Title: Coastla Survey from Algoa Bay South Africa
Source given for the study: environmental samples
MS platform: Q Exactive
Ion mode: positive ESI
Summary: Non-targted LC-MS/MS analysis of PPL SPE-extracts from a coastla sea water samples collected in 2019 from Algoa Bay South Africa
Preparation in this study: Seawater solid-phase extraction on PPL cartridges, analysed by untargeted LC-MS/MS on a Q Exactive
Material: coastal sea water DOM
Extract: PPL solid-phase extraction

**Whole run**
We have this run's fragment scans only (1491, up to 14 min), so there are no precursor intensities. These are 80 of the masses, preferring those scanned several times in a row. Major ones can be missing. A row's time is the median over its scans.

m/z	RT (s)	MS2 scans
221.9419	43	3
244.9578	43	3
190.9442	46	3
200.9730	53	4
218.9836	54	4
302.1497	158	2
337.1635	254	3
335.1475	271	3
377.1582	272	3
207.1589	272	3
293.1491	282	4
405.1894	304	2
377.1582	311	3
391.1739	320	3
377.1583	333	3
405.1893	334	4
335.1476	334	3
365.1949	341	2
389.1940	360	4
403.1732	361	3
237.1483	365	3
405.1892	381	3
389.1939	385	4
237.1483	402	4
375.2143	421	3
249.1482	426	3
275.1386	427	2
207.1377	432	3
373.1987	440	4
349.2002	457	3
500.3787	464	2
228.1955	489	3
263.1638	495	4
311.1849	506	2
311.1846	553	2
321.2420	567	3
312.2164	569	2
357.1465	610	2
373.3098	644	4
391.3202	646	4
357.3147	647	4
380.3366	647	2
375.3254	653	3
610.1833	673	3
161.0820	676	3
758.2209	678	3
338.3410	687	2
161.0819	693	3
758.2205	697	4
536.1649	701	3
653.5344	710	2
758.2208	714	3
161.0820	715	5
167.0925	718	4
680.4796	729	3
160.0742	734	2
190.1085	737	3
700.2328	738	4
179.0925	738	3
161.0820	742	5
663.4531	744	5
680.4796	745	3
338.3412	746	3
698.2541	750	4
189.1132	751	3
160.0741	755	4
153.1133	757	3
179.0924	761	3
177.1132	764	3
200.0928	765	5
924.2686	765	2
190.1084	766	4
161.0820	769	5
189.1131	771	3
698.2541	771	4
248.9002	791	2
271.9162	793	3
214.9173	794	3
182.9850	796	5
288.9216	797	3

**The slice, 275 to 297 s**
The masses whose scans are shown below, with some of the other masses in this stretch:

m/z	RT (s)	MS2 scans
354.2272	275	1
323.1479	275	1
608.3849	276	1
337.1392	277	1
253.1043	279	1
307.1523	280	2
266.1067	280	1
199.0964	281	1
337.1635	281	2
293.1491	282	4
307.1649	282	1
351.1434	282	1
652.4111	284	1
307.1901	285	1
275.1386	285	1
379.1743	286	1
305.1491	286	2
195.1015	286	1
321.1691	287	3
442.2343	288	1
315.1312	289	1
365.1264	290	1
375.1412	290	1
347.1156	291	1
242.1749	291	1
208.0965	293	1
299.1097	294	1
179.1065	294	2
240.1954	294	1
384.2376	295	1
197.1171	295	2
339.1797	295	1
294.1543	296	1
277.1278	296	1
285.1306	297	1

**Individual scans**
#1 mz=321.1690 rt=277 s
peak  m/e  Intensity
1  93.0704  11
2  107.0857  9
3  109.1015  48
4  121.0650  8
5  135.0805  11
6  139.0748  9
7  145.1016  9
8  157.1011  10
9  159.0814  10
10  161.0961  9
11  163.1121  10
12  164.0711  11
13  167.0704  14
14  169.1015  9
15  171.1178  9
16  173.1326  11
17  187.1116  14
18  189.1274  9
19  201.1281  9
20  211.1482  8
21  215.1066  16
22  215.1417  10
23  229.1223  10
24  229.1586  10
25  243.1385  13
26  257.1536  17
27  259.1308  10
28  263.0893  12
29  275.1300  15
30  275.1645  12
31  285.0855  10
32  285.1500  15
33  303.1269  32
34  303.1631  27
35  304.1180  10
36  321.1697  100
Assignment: The ion is C18H25O5+.
Peaks:
- m/z 93.0704 C7H9+
- m/z 107.0857 C8H11+
- m/z 109.1015 C8H13+
- m/z 121.0650 C8H9O+
- m/z 135.0805 C9H11O+
- m/z 139.0748 C8H11O2+
- m/z 157.1011 C12H13+
- m/z 159.0814 C11H11O+
- m/z 161.0961 C11H13O+
- m/z 163.1121 C11H15O+
- m/z 167.0704 C9H11O3+
- m/z 169.1015 C13H13+
- m/z 171.1178 C13H15+
- m/z 173.1326 C13H17+
- m/z 187.1116 C13H15O+
- m/z 189.1274 C13H17O+
- m/z 201.1281 C14H17O+
- m/z 211.1482 C16H19+
- m/z 215.1066 C14H15O2+
- m/z 229.1223 C15H17O2+ (C3H8O3 lost)
- m/z 229.1586 C16H21O+ (C2H4O4 lost)
- m/z 243.1385 C16H19O2+ (C2H6O3 lost)
- m/z 257.1536 C17H21O2+ (CH2O2 + H2O lost)
- m/z 275.1645 C17H23O3+ (CH2O2 lost)
- m/z 285.1500 C18H21O3+ (2 H2O lost)
- m/z 321.1697 C18H25O5+ (precursor)

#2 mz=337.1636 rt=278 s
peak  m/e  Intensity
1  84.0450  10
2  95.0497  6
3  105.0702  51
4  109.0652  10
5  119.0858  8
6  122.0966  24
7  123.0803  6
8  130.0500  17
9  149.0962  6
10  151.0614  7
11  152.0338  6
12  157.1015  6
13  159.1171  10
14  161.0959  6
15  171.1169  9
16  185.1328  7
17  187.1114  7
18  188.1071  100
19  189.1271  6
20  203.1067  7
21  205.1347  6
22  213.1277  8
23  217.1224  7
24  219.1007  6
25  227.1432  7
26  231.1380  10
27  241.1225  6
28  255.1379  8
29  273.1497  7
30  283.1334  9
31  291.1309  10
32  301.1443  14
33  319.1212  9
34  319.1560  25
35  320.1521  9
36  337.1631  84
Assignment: The ion is C18H25O6+. A better scan would help confirm this.

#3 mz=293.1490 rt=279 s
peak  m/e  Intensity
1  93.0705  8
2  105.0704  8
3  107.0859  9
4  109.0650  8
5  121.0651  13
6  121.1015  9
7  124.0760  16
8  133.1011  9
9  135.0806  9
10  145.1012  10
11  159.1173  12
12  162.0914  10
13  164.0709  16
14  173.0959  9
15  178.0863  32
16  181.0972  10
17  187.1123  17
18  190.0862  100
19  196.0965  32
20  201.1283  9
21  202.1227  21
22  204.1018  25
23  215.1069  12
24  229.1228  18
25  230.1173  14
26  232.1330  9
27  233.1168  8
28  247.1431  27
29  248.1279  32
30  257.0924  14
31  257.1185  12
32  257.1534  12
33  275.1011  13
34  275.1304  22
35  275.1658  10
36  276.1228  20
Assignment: Probably not a sample metabolite as such: calcium adduct ion, CaC9H25N4O4+.

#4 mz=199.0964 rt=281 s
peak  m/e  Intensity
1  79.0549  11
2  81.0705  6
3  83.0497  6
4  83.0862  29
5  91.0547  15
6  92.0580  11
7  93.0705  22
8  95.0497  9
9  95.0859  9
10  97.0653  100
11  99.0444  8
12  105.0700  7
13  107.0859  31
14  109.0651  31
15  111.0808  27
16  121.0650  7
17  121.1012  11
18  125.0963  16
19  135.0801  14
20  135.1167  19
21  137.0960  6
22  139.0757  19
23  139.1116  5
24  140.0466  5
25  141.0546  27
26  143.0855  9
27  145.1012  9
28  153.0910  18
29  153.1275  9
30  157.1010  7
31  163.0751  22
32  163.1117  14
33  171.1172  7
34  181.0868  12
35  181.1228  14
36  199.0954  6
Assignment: Ion C10H15O4+, likely [M+H]+ of C10H14O4; structure open.
Peaks:
- m/z 79.0549 C6H7+
- m/z 81.0705 C6H9+
- m/z 83.0497 C5H7O+
- m/z 83.0862 C6H11+
- m/z 91.0547 C7H7+
- m/z 93.0705 C7H9+
- m/z 95.0497 C6H7O+
- m/z 95.0859 C7H11+
- m/z 97.0653 C6H9O+
- m/z 99.0444 C5H7O2+
- m/z 105.0700 C8H9+ (C2H6O4 lost)
- m/z 107.0859 C8H11+ (C2H4O4 lost)
- m/z 109.0651 C7H9O+ (C3H6O3 lost)
- m/z 111.0808 C7H11O+ (C3H4O3 lost)
- m/z 121.0650 C8H9O+ (C2H6O3 lost)
- m/z 125.0963 C8H13O+ (C2H2O3 lost)
- m/z 135.0801 C9H11O+ (CH2O2 + H2O lost)
- m/z 137.0960 C9H13O+ (CH2O3 lost)
- m/z 139.0757 C8H11O2+ (C2H4O2 lost)
- m/z 141.0546 C7H9O3+ (C3H6O lost)
- m/z 153.0910 C9H13O2+ (CH2O2 lost)
- m/z 163.0751 C10H11O2+ (2 H2O lost)
- m/z 181.0868 C10H13O3+ (H2O lost)
- m/z 199.0954 C10H15O4+ (precursor)

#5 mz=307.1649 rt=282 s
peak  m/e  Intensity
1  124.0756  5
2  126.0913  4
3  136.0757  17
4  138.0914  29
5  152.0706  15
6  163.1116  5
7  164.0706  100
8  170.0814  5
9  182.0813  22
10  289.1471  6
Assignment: The ion is C16H23N2O4+.
Peaks:
- m/z 124.0756 C7H10NO+
- m/z 126.0913 C7H12NO+
- m/z 136.0757 C8H10NO+
- m/z 138.0914 C8H12NO+
- m/z 152.0706 C8H10NO2+
- m/z 163.1116 C11H15O+
- m/z 164.0706 C9H10NO2+
- m/z 170.0814 C8H12NO3+
- m/z 182.0813 C9H12NO3+

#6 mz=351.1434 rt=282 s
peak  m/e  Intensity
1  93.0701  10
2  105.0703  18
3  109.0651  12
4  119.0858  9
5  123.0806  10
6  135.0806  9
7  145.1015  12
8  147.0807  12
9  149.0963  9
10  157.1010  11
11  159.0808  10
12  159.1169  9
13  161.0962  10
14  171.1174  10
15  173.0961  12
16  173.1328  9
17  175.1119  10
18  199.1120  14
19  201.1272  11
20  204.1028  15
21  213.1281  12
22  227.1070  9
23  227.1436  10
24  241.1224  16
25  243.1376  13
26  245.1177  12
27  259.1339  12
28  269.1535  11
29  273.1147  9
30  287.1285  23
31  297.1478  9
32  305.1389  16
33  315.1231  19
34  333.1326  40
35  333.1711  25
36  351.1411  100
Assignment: Precursor loses 2 H2O to 315.1231, CH2O2 to 305.1389, CH2O2 + H2O to 287.1285, C6H8O6 to 175.1119. By mass alone: 173.1328 C13H17+, 171.1174 C13H15+, 159.1169 C12H15+, 157.1010 C12H13+, 149.0963 C10H13O+, 135.0806 C9H11O+, 123.0806 C8H11O+, 119.0858 C9H11+, 109.0651 C7H9O+, 105.0703 C8H9+, 93.0701 C7H9+.

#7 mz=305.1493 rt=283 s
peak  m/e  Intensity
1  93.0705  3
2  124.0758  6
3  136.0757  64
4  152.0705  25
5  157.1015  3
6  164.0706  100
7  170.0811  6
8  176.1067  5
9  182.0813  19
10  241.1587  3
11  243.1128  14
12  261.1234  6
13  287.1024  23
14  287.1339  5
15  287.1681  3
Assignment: The ion is C16H21N2O4+. Class: Pyridines and derivatives.
Peaks:
- m/z 124.0758 C7H10NO+
- m/z 136.0757 C8H10NO+
- m/z 152.0705 C8H10NO2+
- m/z 164.0706 C9H10NO2+
- m/z 170.0811 C8H12NO3+
- m/z 176.1067 C11H14NO+
- m/z 182.0813 C9H12NO3+
- m/z 243.1128 C14H15N2O2+ (C2H6O2 lost)
- m/z 261.1234 C14H17N2O3+ (C2H4O lost)

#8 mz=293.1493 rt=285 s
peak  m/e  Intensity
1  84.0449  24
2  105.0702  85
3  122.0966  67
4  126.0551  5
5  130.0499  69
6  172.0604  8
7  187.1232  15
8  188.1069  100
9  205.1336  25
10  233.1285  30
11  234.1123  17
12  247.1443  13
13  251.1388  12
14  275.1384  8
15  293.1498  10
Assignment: [M+H]+ of C15H20N2O4, probably 2-acetamido-5-oxo-5-(2-phenylethylamino)pentanoic acid, CC(=O)NC(CCC(=O)NCCc1ccccc1)C(=O)O. Class: Carboxylic acids and derivatives.
Possible structures for C15H20N2O4 [M+H]+ (probability):
- 0.70 2-acetamido-5-oxo-5-(2-phenylethylamino)pentanoic acid, CC(=O)NC(CCC(=O)NCCc1ccccc1)C(=O)O
- 0.30 not listed
Peaks:
- m/z 84.0449 C4H6NO+
- m/z 105.0702 C8H9+ from *CCc1ccccc1
- m/z 122.0966 C8H12N+ from *NCCc1ccccc1
- m/z 126.0551 C6H8NO2+
- m/z 130.0499 C5H8NO3+ from *CC(NC(C)=O)C(=O)O
- m/z 172.0604 C7H10NO4+ from *C(=O)CCC(NC(C)=O)C(=O)O
- m/z 187.1232 C12H15N2+
- m/z 188.1069 C12H14NO+
- m/z 205.1336 C12H17N2O+ (C3H4O3 lost)
- m/z 233.1285 C13H17N2O2+ (C2H4O2 lost)
- m/z 234.1123 C13H16NO3+ from *C(CCC(=O)NCCc1ccccc1)C(=O)O
- m/z 247.1443 C14H19N2O2+ (CH2O2 lost)
- m/z 251.1388 C13H19N2O3+ (C2H2O lost)
- m/z 293.1498 C15H21N2O4+ (precursor)

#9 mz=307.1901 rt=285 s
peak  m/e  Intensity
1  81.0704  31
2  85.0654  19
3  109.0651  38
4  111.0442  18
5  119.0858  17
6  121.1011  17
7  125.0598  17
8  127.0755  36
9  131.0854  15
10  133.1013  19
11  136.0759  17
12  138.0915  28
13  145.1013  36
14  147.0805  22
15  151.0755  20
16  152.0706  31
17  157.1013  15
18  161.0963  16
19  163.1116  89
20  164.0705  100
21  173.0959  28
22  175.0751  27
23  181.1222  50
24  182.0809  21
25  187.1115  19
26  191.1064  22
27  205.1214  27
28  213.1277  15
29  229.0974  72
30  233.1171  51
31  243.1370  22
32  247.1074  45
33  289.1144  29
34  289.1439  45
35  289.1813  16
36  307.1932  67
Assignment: Best ion formula, uncertain: C18H27O4+.
Peaks:
- m/z 81.0704 C6H9+
- m/z 85.0654 C5H9O+
- m/z 109.0651 C7H9O+
- m/z 111.0442 C6H7O2+
- m/z 119.0858 C9H11+
- m/z 125.0598 C7H9O2+
- m/z 127.0755 C7H11O2+
- m/z 131.0854 C10H11+
- m/z 147.0805 C10H11O+
- m/z 151.0755 C9H11O2+
- m/z 157.1013 C12H13+
- m/z 161.0963 C11H13O+
- m/z 163.1116 C11H15O+
- m/z 173.0959 C12H13O+
- m/z 175.0751 C11H11O2+
- m/z 181.1222 C11H17O2+
- m/z 187.1115 C13H15O+
- m/z 191.1064 C12H15O2+
- m/z 213.1277 C15H17O+
- m/z 233.1171 C14H17O3+ (C4H10O lost)
- m/z 289.1813 C18H25O3+ (H2O lost)
- m/z 307.1932 C18H27O4+ (precursor)

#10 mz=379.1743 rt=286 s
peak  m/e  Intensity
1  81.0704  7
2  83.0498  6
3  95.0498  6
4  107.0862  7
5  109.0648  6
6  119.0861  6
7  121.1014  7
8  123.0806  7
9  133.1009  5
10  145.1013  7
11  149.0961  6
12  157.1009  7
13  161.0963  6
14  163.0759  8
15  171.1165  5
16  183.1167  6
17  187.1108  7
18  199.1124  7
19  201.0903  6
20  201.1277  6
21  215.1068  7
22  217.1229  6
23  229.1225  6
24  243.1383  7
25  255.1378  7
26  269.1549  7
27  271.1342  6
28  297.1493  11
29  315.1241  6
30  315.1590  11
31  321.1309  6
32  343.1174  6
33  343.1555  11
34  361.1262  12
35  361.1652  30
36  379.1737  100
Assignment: Ion C20H27O7+, likely [M+H]+ of C20H26O7; structure open.
Possible structures for C20H26O7 [M+H]+ (probability):
- 0.16 Chaparrinone, CC1=CC(=O)C(O)C2(C)C1CC1OC(=O)CC3C(C)C(O)C4(O)OCC13C42
- 0.84 not listed
Peaks:
- m/z 81.0704 C6H9+
- m/z 83.0498 C5H7O+
- m/z 95.0498 C6H7O+
- m/z 107.0862 C8H11+
- m/z 109.0648 C7H9O+
- m/z 119.0861 C9H11+
- m/z 123.0806 C8H11O+
- m/z 149.0961 C10H13O+
- m/z 157.1009 C12H13+
- m/z 161.0963 C11H13O+
- m/z 163.0759 C10H11O2+
- m/z 171.1165 C13H15+
- m/z 183.1167 C14H15+
- m/z 199.1124 C14H15O+
- m/z 201.1277 C14H17O+
- m/z 215.1068 C14H15O2+
- m/z 217.1229 C14H17O2+
- m/z 229.1225 C15H17O2+
- m/z 243.1383 C16H19O2+
- m/z 255.1378 C17H19O2+
- m/z 269.1549 C18H21O2+
- m/z 271.1342 C17H19O3+
- m/z 297.1493 C19H21O3+
- m/z 315.1241 C18H19O5+
- m/z 315.1590 C19H23O4+ (CH2O2 + H2O lost)
- m/z 343.1555 C20H23O5+ (2 H2O lost)
- m/z 361.1652 C20H25O6+ (H2O lost)
- m/z 379.1737 C20H27O7+ (precursor)

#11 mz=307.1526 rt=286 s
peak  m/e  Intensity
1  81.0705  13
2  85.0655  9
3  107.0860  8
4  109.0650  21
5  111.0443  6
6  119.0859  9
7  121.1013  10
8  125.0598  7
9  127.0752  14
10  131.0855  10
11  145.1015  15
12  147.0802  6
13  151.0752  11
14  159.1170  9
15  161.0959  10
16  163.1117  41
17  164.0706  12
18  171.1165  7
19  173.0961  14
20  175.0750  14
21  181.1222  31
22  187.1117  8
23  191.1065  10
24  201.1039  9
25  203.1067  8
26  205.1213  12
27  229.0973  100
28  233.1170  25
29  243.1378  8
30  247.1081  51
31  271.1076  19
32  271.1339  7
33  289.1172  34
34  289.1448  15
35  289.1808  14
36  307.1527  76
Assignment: Best ion formula, uncertain: C17H23O5+. May be an in-source fragment.

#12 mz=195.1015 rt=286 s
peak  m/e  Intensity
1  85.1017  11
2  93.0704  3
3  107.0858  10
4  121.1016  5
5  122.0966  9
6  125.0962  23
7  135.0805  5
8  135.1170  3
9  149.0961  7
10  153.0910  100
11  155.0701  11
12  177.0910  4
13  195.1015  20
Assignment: The ion is C11H15O3+.
Peaks:
- m/z 107.0858 C8H11+ (C3H4O3 lost)
- m/z 125.0962 C8H13O+ (C3H2O2 lost)
- m/z 135.0805 C9H11O+ (C2H4O2 lost)
- m/z 149.0961 C10H13O+ (CH2O2 lost)
- m/z 153.0910 C9H13O2+ (C2H2O lost)
- m/z 155.0701 C8H11O3+ (C3H4 lost)
- m/z 195.1015 C11H15O3+ (precursor)

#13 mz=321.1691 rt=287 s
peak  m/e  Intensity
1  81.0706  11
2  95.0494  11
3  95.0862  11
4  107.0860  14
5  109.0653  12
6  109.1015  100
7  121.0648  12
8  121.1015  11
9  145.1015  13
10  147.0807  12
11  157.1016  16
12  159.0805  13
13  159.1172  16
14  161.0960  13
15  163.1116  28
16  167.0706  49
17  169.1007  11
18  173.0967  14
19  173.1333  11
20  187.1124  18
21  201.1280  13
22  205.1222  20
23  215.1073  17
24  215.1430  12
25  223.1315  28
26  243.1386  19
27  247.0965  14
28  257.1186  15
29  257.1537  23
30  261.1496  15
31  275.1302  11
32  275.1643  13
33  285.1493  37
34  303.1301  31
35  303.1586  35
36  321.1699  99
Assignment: The ion is C18H25O5+.
Peaks:
- m/z 81.0706 C6H9+
- m/z 95.0494 C6H7O+
- m/z 95.0862 C7H11+
- m/z 107.0860 C8H11+
- m/z 109.0653 C7H9O+
- m/z 109.1015 C8H13+
- m/z 121.0648 C8H9O+
- m/z 147.0807 C10H11O+
- m/z 157.1016 C12H13+
- m/z 159.0805 C11H11O+
- m/z 159.1172 C12H15+
- m/z 161.0960 C11H13O+
- m/z 163.1116 C11H15O+
- m/z 167.0706 C9H11O3+
- m/z 169.1007 C13H13+
- m/z 173.0967 C12H13O+
- m/z 173.1333 C13H17+
- m/z 187.1124 C13H15O+
- m/z 201.1280 C14H17O+
- m/z 205.1222 C13H17O2+
- m/z 215.1073 C14H15O2+
- m/z 215.1430 C15H19O+
- m/z 243.1386 C16H19O2+ (C2H6O3 lost)
- m/z 247.0965 C14H15O4+ (C4H10O lost)
- m/z 257.1186 C16H17O3+
- m/z 257.1537 C17H21O2+ (CH2O2 + H2O lost)
- m/z 261.1496 C16H21O3+ (C2H4O2 lost)
- m/z 275.1643 C17H23O3+ (CH2O2 lost)
- m/z 285.1493 C18H21O3+ (2 H2O lost)
- m/z 321.1699 C18H25O5+ (precursor)

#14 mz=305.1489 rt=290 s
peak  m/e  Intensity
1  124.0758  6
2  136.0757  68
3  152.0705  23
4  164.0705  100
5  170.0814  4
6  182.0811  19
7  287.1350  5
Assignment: The ion is C16H21N2O4+. Class: Pyridines and derivatives.
Peaks:
- m/z 124.0758 C7H10NO+
- m/z 136.0757 C8H10NO+
- m/z 152.0705 C8H10NO2+
- m/z 164.0705 C9H10NO2+
- m/z 170.0814 C8H12NO3+
- m/z 182.0811 C9H12NO3+

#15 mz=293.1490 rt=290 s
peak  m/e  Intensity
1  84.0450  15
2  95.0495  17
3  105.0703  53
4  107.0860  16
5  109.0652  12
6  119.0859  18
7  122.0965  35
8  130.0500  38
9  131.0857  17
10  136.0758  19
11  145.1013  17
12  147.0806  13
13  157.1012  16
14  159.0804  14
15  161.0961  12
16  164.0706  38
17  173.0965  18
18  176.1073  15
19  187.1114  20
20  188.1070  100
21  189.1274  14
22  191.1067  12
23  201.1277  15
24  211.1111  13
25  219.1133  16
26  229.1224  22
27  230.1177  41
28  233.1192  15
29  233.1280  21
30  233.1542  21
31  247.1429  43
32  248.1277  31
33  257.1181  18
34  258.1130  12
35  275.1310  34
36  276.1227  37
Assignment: Tentatively 2-acetamido-5-oxo-5-(2-phenylethylamino)pentanoic acid, CC(=O)NC(CCC(=O)NCCc1ccccc1)C(=O)O (C15H20N2O4, [M+H]+). Class: Carboxylic acids and derivatives.
Possible structures for C15H20N2O4 [M+H]+ (probability):
- 0.51 2-acetamido-5-oxo-5-(2-phenylethylamino)pentanoic acid, CC(=O)NC(CCC(=O)NCCc1ccccc1)C(=O)O
- 0.49 not listed
Peaks:
- m/z 84.0450 C4H6NO+
- m/z 95.0495 C6H7O+
- m/z 105.0703 C8H9+
- m/z 107.0860 C8H11+
- m/z 109.0652 C7H9O+
- m/z 119.0859 C9H11+
- m/z 122.0965 C8H12N+
- m/z 130.0500 C5H8NO3+
- m/z 131.0857 C10H11+
- m/z 136.0758 C8H10NO+
- m/z 147.0806 C10H11O+
- m/z 157.1012 C12H13+
- m/z 159.0804 C11H11O+
- m/z 161.0961 C11H13O+
- m/z 164.0706 C9H10NO2+
- m/z 173.0965 C12H13O+
- m/z 176.1073 C11H14NO+
- m/z 187.1114 C13H15O+
- m/z 188.1070 C12H14NO+
- m/z 189.1274 C13H17O+
- m/z 191.1067 C12H15O2+
- m/z 201.1277 C14H17O+ (CH4N2O3 lost)
- m/z 219.1133 C12H15N2O2+ (C3H6O2 lost)
- m/z 230.1177 C14H16NO2+ (CH5NO2 lost)
- m/z 233.1280 C13H17N2O2+ (C2H4O2 lost)
- m/z 248.1277 C14H18NO3+ (CH3NO lost)
- m/z 258.1130 C15H16NO3+ (H2O + NH3 lost)
- m/z 276.1227 C15H18NO4+ (NH3 lost)

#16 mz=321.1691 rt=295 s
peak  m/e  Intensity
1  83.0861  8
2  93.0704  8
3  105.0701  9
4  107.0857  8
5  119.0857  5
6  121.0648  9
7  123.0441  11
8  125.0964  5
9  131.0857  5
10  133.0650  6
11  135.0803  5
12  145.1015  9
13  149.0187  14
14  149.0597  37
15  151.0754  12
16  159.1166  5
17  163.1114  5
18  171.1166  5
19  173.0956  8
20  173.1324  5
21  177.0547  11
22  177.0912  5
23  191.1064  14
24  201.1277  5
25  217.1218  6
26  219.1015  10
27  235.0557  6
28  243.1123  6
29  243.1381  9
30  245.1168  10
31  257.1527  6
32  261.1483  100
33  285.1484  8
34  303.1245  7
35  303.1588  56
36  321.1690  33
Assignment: The ion is C18H25O5+.
Peaks:
- m/z 83.0861 C6H11+
- m/z 93.0704 C7H9+
- m/z 105.0701 C8H9+
- m/z 107.0857 C8H11+
- m/z 119.0857 C9H11+
- m/z 121.0648 C8H9O+
- m/z 123.0441 C7H7O2+
- m/z 125.0964 C8H13O+
- m/z 131.0857 C10H11+
- m/z 133.0650 C9H9O+
- m/z 135.0803 C9H11O+
- m/z 149.0597 C9H9O2+
- m/z 151.0754 C9H11O2+
- m/z 159.1166 C12H15+
- m/z 163.1114 C11H15O+
- m/z 171.1166 C13H15+
- m/z 173.0956 C12H13O+
- m/z 173.1324 C13H17+
- m/z 177.0547 C10H9O3+
- m/z 177.0912 C11H13O2+
- m/z 191.1064 C12H15O2+
- m/z 201.1277 C14H17O+
- m/z 217.1218 C14H17O2+
- m/z 219.1015 C13H15O3+
- m/z 243.1381 C16H19O2+ (C2H6O3 lost)
- m/z 245.1168 C15H17O3+ (C3H8O2 lost)
- m/z 261.1483 C16H21O3+ (C2H4O2 lost)
- m/z 285.1484 C18H21O3+ (2 H2O lost)
- m/z 303.1588 C18H23O4+ (H2O lost)
- m/z 321.1690 C18H25O5+ (precursor)

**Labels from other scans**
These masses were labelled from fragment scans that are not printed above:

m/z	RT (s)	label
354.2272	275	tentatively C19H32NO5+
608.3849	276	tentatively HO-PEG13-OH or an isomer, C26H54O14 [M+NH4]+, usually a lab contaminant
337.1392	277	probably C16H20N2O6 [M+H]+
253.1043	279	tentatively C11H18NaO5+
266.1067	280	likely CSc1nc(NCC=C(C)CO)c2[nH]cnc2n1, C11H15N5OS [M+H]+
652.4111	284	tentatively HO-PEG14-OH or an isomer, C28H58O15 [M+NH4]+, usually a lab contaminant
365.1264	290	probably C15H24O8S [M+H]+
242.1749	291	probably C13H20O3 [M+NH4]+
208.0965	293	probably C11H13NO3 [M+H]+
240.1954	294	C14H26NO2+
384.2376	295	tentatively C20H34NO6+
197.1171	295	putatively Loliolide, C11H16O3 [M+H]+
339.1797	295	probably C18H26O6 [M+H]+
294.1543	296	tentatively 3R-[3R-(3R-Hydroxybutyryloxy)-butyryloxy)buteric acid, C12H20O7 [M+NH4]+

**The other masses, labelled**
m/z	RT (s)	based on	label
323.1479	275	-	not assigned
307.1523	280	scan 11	tentatively C17H23O5+
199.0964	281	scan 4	probably C10H14O4 [M+H]+
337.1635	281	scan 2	probably C18H25O6+
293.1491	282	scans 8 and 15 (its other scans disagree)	likely 2-acetamido-5-oxo-5-(2-phenylethylamino)pentanoic acid, C15H20N2O4 [M+H]+
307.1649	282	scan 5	C16H23N2O4+
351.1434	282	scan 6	not assigned
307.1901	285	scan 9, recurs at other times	tentatively C18H27O4+ (perhaps background, or a peak's tail)
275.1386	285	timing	probably [M+H-H2O]+ of the molecule that gives 293.1491 (C15H20N2O4)
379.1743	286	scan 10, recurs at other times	probably C20H26O7 [M+H]+ (perhaps background, or a peak's tail)
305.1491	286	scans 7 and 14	C16H21N2O4+
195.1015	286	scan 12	C11H15O3+
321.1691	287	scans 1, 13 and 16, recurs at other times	C18H25O5+ (perhaps background, or a peak's tail)
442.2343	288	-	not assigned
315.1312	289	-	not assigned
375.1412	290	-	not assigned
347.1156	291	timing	probably [M+H-H2O]+ of the molecule that gives 365.1264 (C15H24O8S)
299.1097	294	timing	probably [M+Na]+ of the molecule that gives 294.1543 (C12H20O7)
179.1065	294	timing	probably [M+H-H2O]+ of the molecule that gives 197.1171 (putatively Loliolide)
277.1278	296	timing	probably [M+H]+ of the molecule that gives 294.1543 (C12H20O7)
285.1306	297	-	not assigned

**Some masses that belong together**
- At 282 s, 2 masses probably come from one molecule, likely 2-acetamido-5-oxo-5-(2-phenylethylamino)pentanoic acid (C15H20N2O4): 293.1491 [M+H]+ and 275.1386 [M+H-H2O]+.
- At 290 s, 2 masses probably come from one molecule, C15H24O8S: 365.1264 [M+H]+ and 347.1156 [M+H-H2O]+.
- At 295 s, 2 masses probably come from one molecule, putatively Loliolide (C11H16O3): 197.1171 [M+H]+ and 179.1065 [M+H-H2O]+.
- At 296 s, 3 masses probably come from one molecule, tentatively 3R-[3R-(3R-Hydroxybutyryloxy)-butyryloxy)buteric acid (C12H20O7): 294.1543 [M+NH4]+, 277.1278 [M+H]+ and 299.1097 [M+Na]+.